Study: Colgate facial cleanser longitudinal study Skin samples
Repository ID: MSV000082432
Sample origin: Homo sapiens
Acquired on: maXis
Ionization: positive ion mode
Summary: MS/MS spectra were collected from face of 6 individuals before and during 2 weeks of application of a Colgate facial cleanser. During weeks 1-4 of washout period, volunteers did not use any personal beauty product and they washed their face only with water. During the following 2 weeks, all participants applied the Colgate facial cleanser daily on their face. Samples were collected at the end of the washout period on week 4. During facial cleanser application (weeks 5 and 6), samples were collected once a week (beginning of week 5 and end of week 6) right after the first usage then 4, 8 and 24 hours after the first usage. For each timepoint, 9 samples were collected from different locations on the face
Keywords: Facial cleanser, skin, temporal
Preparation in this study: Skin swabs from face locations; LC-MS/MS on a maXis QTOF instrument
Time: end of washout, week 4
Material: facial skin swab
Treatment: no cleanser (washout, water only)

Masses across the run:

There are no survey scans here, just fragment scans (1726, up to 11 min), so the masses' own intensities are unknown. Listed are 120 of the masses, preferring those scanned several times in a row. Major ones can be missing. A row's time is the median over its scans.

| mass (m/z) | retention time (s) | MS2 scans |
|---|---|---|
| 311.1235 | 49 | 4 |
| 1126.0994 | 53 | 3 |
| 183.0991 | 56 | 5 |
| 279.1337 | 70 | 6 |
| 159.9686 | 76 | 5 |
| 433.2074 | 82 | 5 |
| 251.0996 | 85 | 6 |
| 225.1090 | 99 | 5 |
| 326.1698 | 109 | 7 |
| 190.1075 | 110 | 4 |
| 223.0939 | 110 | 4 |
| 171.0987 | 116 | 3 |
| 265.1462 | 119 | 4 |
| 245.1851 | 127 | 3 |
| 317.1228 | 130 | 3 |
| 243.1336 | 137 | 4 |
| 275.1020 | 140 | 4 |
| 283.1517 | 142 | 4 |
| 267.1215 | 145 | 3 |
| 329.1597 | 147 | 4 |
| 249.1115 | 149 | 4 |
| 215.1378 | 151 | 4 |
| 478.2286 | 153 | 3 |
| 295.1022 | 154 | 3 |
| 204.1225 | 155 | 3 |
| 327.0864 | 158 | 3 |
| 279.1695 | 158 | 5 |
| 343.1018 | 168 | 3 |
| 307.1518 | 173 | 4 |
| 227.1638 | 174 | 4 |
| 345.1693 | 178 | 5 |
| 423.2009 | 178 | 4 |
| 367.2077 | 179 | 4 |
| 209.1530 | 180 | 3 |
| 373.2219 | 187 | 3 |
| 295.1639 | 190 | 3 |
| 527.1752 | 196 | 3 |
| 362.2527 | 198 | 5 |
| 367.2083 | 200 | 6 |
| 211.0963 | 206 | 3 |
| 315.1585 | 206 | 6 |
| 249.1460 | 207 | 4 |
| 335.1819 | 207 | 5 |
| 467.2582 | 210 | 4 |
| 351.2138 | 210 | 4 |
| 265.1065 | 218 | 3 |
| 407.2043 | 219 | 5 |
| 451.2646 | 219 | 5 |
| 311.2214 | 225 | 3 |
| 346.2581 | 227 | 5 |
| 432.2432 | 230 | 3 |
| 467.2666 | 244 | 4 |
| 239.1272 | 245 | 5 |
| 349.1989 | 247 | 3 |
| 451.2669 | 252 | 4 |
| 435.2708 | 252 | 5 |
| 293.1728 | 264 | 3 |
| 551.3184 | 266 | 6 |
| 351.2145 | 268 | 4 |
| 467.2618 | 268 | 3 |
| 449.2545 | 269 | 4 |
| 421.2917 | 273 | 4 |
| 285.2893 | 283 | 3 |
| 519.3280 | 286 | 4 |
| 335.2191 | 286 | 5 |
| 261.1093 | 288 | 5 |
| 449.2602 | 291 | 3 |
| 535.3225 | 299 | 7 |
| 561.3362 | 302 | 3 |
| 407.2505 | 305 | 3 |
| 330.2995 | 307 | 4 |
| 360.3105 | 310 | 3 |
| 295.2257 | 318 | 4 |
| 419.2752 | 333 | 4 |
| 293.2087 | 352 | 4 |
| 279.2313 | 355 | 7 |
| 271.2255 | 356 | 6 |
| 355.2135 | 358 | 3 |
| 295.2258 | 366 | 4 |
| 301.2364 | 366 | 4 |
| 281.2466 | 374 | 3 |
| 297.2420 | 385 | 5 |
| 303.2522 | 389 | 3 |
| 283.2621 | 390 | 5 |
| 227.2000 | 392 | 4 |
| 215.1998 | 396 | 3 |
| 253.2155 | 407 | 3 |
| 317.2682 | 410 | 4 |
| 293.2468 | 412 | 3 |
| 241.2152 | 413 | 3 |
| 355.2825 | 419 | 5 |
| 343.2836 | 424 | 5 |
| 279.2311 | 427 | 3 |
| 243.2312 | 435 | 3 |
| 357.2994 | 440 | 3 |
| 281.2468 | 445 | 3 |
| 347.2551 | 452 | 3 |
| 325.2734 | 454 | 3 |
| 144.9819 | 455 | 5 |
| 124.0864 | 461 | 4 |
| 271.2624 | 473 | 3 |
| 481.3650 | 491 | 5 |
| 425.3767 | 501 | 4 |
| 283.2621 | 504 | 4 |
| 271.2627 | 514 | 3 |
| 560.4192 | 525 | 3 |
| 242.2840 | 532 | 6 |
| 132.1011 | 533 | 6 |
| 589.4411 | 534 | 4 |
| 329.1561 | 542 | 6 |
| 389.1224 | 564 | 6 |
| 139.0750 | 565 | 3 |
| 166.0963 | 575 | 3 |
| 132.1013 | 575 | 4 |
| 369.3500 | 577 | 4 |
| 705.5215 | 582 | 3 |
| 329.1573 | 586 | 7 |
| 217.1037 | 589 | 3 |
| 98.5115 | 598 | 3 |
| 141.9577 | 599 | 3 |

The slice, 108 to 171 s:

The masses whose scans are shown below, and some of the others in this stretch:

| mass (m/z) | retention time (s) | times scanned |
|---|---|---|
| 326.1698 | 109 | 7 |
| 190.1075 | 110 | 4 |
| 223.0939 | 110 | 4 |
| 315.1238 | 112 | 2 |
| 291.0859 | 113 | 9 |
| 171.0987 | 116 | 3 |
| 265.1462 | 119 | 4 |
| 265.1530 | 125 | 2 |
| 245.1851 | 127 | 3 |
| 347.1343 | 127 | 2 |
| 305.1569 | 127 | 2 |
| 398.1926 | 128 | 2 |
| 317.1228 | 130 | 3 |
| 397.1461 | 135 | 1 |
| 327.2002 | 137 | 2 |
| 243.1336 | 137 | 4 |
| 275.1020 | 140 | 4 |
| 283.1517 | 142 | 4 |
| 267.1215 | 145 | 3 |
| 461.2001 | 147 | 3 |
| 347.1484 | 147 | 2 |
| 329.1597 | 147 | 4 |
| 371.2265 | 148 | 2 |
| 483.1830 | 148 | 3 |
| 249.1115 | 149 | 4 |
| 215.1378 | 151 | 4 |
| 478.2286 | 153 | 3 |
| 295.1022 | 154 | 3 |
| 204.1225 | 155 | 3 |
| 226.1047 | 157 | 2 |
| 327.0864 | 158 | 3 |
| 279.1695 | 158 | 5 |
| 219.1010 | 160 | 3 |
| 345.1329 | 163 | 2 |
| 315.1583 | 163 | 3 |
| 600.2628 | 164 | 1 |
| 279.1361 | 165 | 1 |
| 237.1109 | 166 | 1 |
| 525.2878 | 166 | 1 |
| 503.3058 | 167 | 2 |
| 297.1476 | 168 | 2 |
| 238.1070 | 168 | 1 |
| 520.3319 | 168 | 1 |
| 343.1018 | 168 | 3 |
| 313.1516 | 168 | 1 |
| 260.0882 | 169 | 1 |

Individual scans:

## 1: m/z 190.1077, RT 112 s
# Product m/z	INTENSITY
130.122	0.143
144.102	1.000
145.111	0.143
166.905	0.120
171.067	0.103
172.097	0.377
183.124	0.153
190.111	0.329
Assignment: Composition C8H16NO4+; not identified further. Confidence 1.00. Class: Carboxylic acids and derivatives.
Assigned peaks: 172.097 = C8H14NO3+ (H2O lost); 144.102 = C7H14NO2+ (CH2O2 lost)

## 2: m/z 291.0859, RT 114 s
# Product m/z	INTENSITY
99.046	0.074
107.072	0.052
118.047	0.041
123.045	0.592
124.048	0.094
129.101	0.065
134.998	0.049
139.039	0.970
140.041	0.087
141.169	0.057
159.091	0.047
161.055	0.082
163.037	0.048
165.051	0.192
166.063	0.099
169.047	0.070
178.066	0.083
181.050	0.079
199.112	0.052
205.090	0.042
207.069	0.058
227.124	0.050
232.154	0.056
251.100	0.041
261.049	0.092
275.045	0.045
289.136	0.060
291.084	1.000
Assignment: Likely formula C15H14O6 ([M+H]+, ion C15H15O6+). Confidence 0.91. Class: Flavonoids.
Assigned peaks: 291.084 = C15H15O6+ (precursor); 181.050 = C9H9O4+ (C6H6O2 lost); 139.039 = C7H7O3+ (C8H8O3 lost); 123.045 = C7H7O2+ (C8H8O4 lost)
Possible structures for C15H14O6 [M+H]+ (probability): epicatechin, Oc1cc(O)c2c(c1)OC(c1ccc(O)c(O)c1)C(O)C2, p=0.34; 2-(2,3-dihydroxyphenyl)-3,4-dihydro-2H-chromene-3,5,7-triol, Oc1cc(O)c2c(c1)OC(c1cccc(O)c1O)C(O)C2, p=0.06; O=C1C=CC(C2Oc3cc(O)cc(O)c3CC2O)CC1=O, p=0.05; none of these, p=0.55

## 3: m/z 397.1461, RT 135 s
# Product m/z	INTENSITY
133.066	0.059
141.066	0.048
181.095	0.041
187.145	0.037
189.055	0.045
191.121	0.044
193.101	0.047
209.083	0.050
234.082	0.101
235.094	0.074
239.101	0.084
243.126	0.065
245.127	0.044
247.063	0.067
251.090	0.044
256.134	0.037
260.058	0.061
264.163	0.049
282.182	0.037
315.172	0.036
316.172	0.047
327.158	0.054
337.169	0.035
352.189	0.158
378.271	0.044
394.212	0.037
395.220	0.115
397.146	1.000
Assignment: Precursor loses C6H10O4 to 251.090, C6H10O5 to 235.094. No confident formula. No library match.

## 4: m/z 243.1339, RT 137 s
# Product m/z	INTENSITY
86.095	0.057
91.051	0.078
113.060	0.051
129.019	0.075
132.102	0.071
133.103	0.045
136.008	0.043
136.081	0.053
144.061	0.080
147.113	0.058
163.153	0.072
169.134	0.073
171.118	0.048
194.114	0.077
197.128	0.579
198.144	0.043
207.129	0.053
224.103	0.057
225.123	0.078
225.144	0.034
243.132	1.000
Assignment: Likely formula C11H18N2O4 ([M+H]+, ion C11H19N2O4+). Confidence 0.96.
Assigned peaks: 243.132 = C11H19N2O4+ (precursor); 225.123 = C11H17N2O3+ (H2O lost); 197.128 = C10H17N2O2+ (CH2O2 lost); 169.134 = C9H17N2O+ (C2H2O3 lost); 147.113 = C6H15N2O2+ (C5H4O2 lost); 132.102 = C6H14NO2+ (C5H5NO2 lost); 129.019 = C5H5O4+ (C6H14N2 lost); 113.060 = C6H9O2+ (C5H10N2O2 lost); 91.051 = C2H7N2O2+ (C9H12O2 lost); 86.095 = C5H12N+ (C6H7NO4 lost)
Possible structures for C11H18N2O4 [M+H]+ (probability): Pyroglutamylleucine, CC(C)CC(NC(=O)C1CCC(=O)N1)C(=O)O, p=0.39; PyroglutamylIsoleucine, CCC(C)C(NC(=O)C1CCC(=O)N1)C(=O)O, p=0.07; none of these, p=0.54

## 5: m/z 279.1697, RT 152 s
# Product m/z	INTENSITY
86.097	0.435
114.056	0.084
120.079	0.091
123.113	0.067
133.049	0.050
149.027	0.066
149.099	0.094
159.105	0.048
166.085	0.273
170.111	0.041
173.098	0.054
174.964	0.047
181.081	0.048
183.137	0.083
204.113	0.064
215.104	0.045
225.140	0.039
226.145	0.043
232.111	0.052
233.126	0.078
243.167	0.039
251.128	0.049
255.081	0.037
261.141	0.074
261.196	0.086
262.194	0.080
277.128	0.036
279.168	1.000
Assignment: Likely formula C15H22N2O3 ([M+H]+, ion C15H23N2O3+). Confidence 0.94. Class: Carboxylic acids and derivatives.
Assigned peaks: 279.168 = C15H23N2O3+ (precursor); 226.145 = C12H20NO3+ (C3H3N lost); 225.140 = C15H17N2+ (3 H2O lost); 183.137 = C11H19O2+ (C4H4N2O lost); 166.085 = C9H12NO2+ (C6H11NO lost); 120.079 = C8H10N+ (C7H13NO3 lost); 114.056 = C5H8NO2+ (C10H15NO lost); 86.097 = C5H12N+ (C10H11NO3 lost)
Possible structures for C15H22N2O3 [M+H]+ (probability): H-Leu-Phe-OH, CC(C)CC(N)C(=O)NC(Cc1ccccc1)C(=O)O, p=0.20; H-Ile-Phe, CCC(C)C(N)C(=O)NC(Cc1ccccc1)C(=O)O, p=0.17; none of these, p=0.63

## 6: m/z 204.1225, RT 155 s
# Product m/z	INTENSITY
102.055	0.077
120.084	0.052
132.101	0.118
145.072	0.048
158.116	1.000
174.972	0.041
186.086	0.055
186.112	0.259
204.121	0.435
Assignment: Composition C9H18NO4+; not identified further. Confidence 0.92. Class: Carboxylic acids and derivatives.
Assigned peaks: 204.121 = C9H18NO4+ (precursor); 186.112 = C9H16NO3+ (H2O lost); 158.116 = C8H16NO2+ (CH2O2 lost); 132.101 = C6H14NO2+ (C3H4O2 lost); 102.055 = C4H8NO2+ (C5H10O2 lost)

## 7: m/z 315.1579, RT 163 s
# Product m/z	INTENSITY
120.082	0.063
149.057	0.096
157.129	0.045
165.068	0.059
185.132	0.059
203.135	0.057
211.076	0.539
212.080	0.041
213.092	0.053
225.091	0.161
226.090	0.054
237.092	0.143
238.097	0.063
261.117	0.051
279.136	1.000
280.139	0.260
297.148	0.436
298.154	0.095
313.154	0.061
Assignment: [M+H]+ of C19H22O4; a weak lead is Oc1ccc2cc1Oc1ccc(cc1)CCC(O)CC(O)CC2 or something close to it. Confidence 0.50.
Assigned peaks: 297.148 = C19H21O3+ (H2O lost); 279.136 = C19H19O2+ (2 H2O lost); 237.092 = C16H13O2+; 225.091 = C15H13O2+ (C4H10O2 lost); 213.092 = C14H13O2+ (C5H10O2 lost); 211.076 = C14H11O2+ (C5H12O2 lost); 185.132 = C14H17+ (C5H6O4 lost)
Possible structures for C19H22O4 [M+H]+ (probability): Oc1ccc2cc1Oc1ccc(cc1)CCC(O)CC(O)CC2, p=0.16; Oc1ccc2cc1Oc1ccc(cc1)CCCCC(O)C(O)C2 (in silico), p=0.04; Oc1ccc2cc1Oc1ccc(cc1)C(O)CCCC(O)CC2, p=0.04; Oc1ccc2cc1Oc1ccc(cc1)C(O)CC(O)CCCC2, p=0.03; none of these, p=0.73

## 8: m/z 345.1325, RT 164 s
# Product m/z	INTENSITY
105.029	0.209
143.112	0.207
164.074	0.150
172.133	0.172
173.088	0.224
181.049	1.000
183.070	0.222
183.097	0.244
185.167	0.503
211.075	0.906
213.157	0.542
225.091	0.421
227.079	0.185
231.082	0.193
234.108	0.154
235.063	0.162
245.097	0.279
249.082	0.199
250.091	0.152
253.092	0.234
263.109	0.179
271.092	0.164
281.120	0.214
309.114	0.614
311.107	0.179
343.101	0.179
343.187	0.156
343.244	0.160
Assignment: Likely formula C19H20O6 ([M+H]+, ion C19H21O6+). Much of the strong signal is not assigned to this ion.

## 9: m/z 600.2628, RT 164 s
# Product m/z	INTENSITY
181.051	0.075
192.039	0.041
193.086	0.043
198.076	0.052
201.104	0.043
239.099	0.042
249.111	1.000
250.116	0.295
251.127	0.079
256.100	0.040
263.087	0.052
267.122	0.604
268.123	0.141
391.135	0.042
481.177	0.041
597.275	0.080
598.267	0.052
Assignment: [M+NH4]+ of C28H38O13; a weak lead is Lyoniresinol 9'-glucoside, COc1cc(C2c3c(cc(OC)c(O)c3OC)CC(CO)C2COC2OC(CO)C(O)C(O)C2O)cc(OC)c1O or something close to it. Confidence 0.54. Class: Lignan glycosides.
Assigned peaks: 267.122 = C14H19O5+; 256.100 = C8H18NO8+; 251.127 = C14H19O4+; 249.111 = C14H17O4+; 198.076 = C9H12NO4+; 193.086 = C11H13O3+; 181.051 = C9H9O4+

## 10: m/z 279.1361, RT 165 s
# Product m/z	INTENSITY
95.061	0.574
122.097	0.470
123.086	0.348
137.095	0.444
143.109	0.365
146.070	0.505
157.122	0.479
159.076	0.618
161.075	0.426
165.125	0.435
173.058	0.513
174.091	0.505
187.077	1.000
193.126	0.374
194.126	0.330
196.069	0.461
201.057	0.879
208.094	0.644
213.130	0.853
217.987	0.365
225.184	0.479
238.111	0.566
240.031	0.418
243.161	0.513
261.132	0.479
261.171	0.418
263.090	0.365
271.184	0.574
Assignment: Ion formula probably C19H19O2+. This scan alone may not settle the call. Much of the strong signal is not assigned to this ion.

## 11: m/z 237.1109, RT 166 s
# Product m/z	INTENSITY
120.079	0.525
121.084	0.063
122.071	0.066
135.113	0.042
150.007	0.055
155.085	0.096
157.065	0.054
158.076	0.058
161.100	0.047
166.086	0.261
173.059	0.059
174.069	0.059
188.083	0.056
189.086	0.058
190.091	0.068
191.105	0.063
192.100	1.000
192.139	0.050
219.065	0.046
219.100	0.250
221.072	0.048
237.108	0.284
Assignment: Precursor loses H2O to 219.100. No confident formula. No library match.

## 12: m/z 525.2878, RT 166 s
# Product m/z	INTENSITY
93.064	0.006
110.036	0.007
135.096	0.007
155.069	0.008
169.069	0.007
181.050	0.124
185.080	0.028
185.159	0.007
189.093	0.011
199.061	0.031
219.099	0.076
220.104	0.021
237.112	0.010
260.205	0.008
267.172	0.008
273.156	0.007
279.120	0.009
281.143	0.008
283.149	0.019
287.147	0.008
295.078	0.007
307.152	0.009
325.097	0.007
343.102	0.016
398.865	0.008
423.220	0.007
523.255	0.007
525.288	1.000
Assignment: Likely undecaethylene glycol, OCCOCCOCCOCCOCCOCCOCCOCCOCCOCCOCCO (C22H46O12, [M+Na]+). Confidence 0.76. Class: Organooxygen compounds. Another ion of the same compound would help confirm this.
Assigned peaks: 525.288 = C22H46NaO12+ (precursor); 237.112 = C13H17O4+; 199.061 = C9H11O5+; 185.080 = C9H13O4+; 181.050 = C9H9O4+; 155.069 = C6H12NaO3+

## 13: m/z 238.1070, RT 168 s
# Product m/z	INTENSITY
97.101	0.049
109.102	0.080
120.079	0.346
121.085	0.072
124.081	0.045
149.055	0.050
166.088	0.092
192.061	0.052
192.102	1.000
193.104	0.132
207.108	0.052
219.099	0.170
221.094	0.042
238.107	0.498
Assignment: Tentatively N-lactoyl-phenylalanine, CC(O)C(=O)NC(Cc1ccccc1)C(=O)O (C12H15NO4, [M+H]+). Confidence 0.57. Class: Carboxylic acids and derivatives. This scan alone may not settle the call.
Assigned peaks: 238.107 = C12H16NO4+ (precursor); 192.102 = C11H14NO2+ (CH2O2 lost); 109.102 = C8H13+ (C4H3NO4 lost); 97.101 = C7H13+ (C5H3NO4 lost)
Possible structures for C12H15NO4 [M+H]+ (probability): N-lactoyl-phenylalanine, CC(O)C(=O)NC(Cc1ccccc1)C(=O)O, p=0.57; 3-hydroxypropionyl phenylalanine, O=C(CCO)NC(Cc1ccccc1)C(=O)O, p=0.06; none of these, p=0.37

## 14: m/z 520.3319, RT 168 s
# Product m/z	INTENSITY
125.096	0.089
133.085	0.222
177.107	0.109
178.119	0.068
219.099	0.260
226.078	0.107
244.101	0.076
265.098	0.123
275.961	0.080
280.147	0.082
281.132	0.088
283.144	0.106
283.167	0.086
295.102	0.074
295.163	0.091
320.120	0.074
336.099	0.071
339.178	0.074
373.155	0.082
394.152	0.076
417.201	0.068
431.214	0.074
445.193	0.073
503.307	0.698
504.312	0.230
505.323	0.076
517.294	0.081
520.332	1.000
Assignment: Comes out with scan 12, and together they fit one molecule, C22H46O12, as [M+Na]+ there and [M+NH4]+ here. So this ion is probably C22H50NO12+.

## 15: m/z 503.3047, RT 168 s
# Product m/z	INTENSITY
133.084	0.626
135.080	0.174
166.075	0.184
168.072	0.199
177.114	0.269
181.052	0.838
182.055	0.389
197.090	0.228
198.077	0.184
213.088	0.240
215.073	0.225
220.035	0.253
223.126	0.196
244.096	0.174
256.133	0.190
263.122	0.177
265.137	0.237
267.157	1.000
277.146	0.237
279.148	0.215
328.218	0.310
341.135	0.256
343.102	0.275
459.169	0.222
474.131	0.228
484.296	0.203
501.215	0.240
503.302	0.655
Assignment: Appears at about the same time as scan 12, and together they fit one molecule, C22H46O12, as [M+Na]+ there and [M+H]+ here. So this ion is probably C22H47O12+.

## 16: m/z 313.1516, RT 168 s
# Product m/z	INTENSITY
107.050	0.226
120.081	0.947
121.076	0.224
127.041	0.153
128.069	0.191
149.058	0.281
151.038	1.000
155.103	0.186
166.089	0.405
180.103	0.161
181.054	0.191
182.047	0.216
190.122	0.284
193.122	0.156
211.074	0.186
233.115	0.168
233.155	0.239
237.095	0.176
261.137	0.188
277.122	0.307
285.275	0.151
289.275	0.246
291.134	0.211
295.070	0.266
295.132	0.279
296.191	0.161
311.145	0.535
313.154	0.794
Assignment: Composition C18H21N2O3+; not identified further. This scan alone may not settle the call.

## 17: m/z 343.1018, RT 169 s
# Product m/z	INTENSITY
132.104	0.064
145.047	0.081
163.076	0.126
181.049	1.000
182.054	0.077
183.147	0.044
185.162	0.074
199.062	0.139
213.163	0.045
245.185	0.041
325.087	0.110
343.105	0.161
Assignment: Likely formula C15H18O9 ([M+H]+, ion C15H19O9+). This scan alone may not settle the call. Confidence 0.77.
Assigned peaks: 343.105 = C15H19O9+ (precursor); 181.049 = C9H9O4+ (C6H10O5 lost); 163.076 = C10H11O2+ (C5H8O7 lost)

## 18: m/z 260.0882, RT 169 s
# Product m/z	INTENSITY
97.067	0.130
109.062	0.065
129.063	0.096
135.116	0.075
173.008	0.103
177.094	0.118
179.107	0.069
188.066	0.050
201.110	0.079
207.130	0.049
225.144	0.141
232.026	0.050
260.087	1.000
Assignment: Comes out with scan 13, and together they fit one molecule, C12H15NO4, as [M+H]+ there and [M+Na]+ here. The ion is then C12H15NNaO4+.

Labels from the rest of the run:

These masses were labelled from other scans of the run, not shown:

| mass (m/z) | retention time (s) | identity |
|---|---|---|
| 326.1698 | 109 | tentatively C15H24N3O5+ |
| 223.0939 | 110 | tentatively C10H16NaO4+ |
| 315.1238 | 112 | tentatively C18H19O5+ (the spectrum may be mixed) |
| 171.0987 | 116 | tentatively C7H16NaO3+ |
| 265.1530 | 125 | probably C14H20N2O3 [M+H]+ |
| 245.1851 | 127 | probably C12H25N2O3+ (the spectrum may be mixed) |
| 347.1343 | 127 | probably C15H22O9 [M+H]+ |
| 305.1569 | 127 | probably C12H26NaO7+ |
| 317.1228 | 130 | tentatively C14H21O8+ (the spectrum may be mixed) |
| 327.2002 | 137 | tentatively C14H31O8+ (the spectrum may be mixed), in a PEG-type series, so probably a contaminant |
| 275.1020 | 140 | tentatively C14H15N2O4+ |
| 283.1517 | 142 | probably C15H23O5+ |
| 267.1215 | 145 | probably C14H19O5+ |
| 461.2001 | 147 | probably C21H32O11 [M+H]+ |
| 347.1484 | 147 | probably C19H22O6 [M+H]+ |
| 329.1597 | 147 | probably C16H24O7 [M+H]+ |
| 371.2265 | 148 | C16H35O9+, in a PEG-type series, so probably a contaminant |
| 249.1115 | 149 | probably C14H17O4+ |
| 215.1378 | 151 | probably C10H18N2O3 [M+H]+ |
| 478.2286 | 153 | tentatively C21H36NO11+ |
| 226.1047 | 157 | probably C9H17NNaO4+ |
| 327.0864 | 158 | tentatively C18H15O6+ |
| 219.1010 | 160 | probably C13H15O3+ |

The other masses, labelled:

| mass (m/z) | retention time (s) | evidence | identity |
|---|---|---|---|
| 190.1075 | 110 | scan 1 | C8H16NO4+ |
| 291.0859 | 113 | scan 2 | probably C15H14O6 [M+H]+ |
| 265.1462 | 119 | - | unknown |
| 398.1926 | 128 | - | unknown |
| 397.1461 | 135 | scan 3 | unknown |
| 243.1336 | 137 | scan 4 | probably C11H18N2O4 [M+H]+ |
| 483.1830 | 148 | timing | probably [M+Na]+ of the molecule that gives 461.2001 (C21H32O11) |
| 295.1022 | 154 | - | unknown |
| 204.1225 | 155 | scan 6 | C9H18NO4+ |
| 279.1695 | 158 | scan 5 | probably C15H22N2O3 [M+H]+ |
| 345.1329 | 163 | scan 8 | probably C19H20O6 [M+H]+ (the spectrum may be mixed) |
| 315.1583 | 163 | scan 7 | tentatively Oc1ccc2cc1Oc1ccc(cc1)CCC(O)CC(O)CC2 or an isomer, C19H22O4 [M+H]+ |
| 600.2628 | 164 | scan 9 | tentatively Lyoniresinol 9'-glucoside or an isomer, C28H38O13 [M+NH4]+ |
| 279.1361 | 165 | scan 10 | tentatively C19H19O2+ (the spectrum may be mixed) |
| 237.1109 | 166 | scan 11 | unknown |
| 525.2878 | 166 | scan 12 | likely undecaethylene glycol, C22H46O12 [M+Na]+, usually a lab contaminant |
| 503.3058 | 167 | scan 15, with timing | probably [M+H]+ of the molecule that gives 525.2878 (likely undecaethylene glycol), usually a lab contaminant |
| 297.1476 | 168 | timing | probably [M+H-H2O]+ of the molecule that gives 315.1583 (tentatively Oc1ccc2cc1Oc1ccc(cc1)CCC(O)CC(O)CC2 or an isomer) |
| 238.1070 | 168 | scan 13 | tentatively N-lactoyl-phenylalanine, C12H15NO4 [M+H]+ |
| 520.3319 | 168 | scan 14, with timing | probably [M+NH4]+ of the molecule that gives 525.2878 (likely undecaethylene glycol), usually a lab contaminant |
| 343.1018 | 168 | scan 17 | probably C15H18O9 [M+H]+ |
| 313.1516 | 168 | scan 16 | probably C18H21N2O3+ |
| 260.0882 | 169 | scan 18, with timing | probably [M+Na]+ of the molecule that gives 238.1070 (tentatively N-lactoyl-phenylalanine) |

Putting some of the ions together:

- At 147 s, 2 masses probably come from one molecule, C21H32O11: 461.2001 [M+H]+ and 483.1830 [M+Na]+.
- At 163 s, 2 masses probably come from one molecule, tentatively Oc1ccc2cc1Oc1ccc(cc1)CCC(O)CC(O)CC2 or an isomer (C19H22O4): 315.1583 [M+H]+ and 297.1476 [M+H-H2O]+.
- At 166 s, 3 masses probably come from one molecule, likely undecaethylene glycol (C22H46O12), usually a lab contaminant: 525.2878 [M+Na]+, 503.3058 [M+H]+ and 520.3319 [M+NH4]+.
- At 168 s, 2 masses probably come from one molecule, tentatively N-lactoyl-phenylalanine (C12H15NO4): 238.1070 [M+H]+ and 260.0882 [M+Na]+.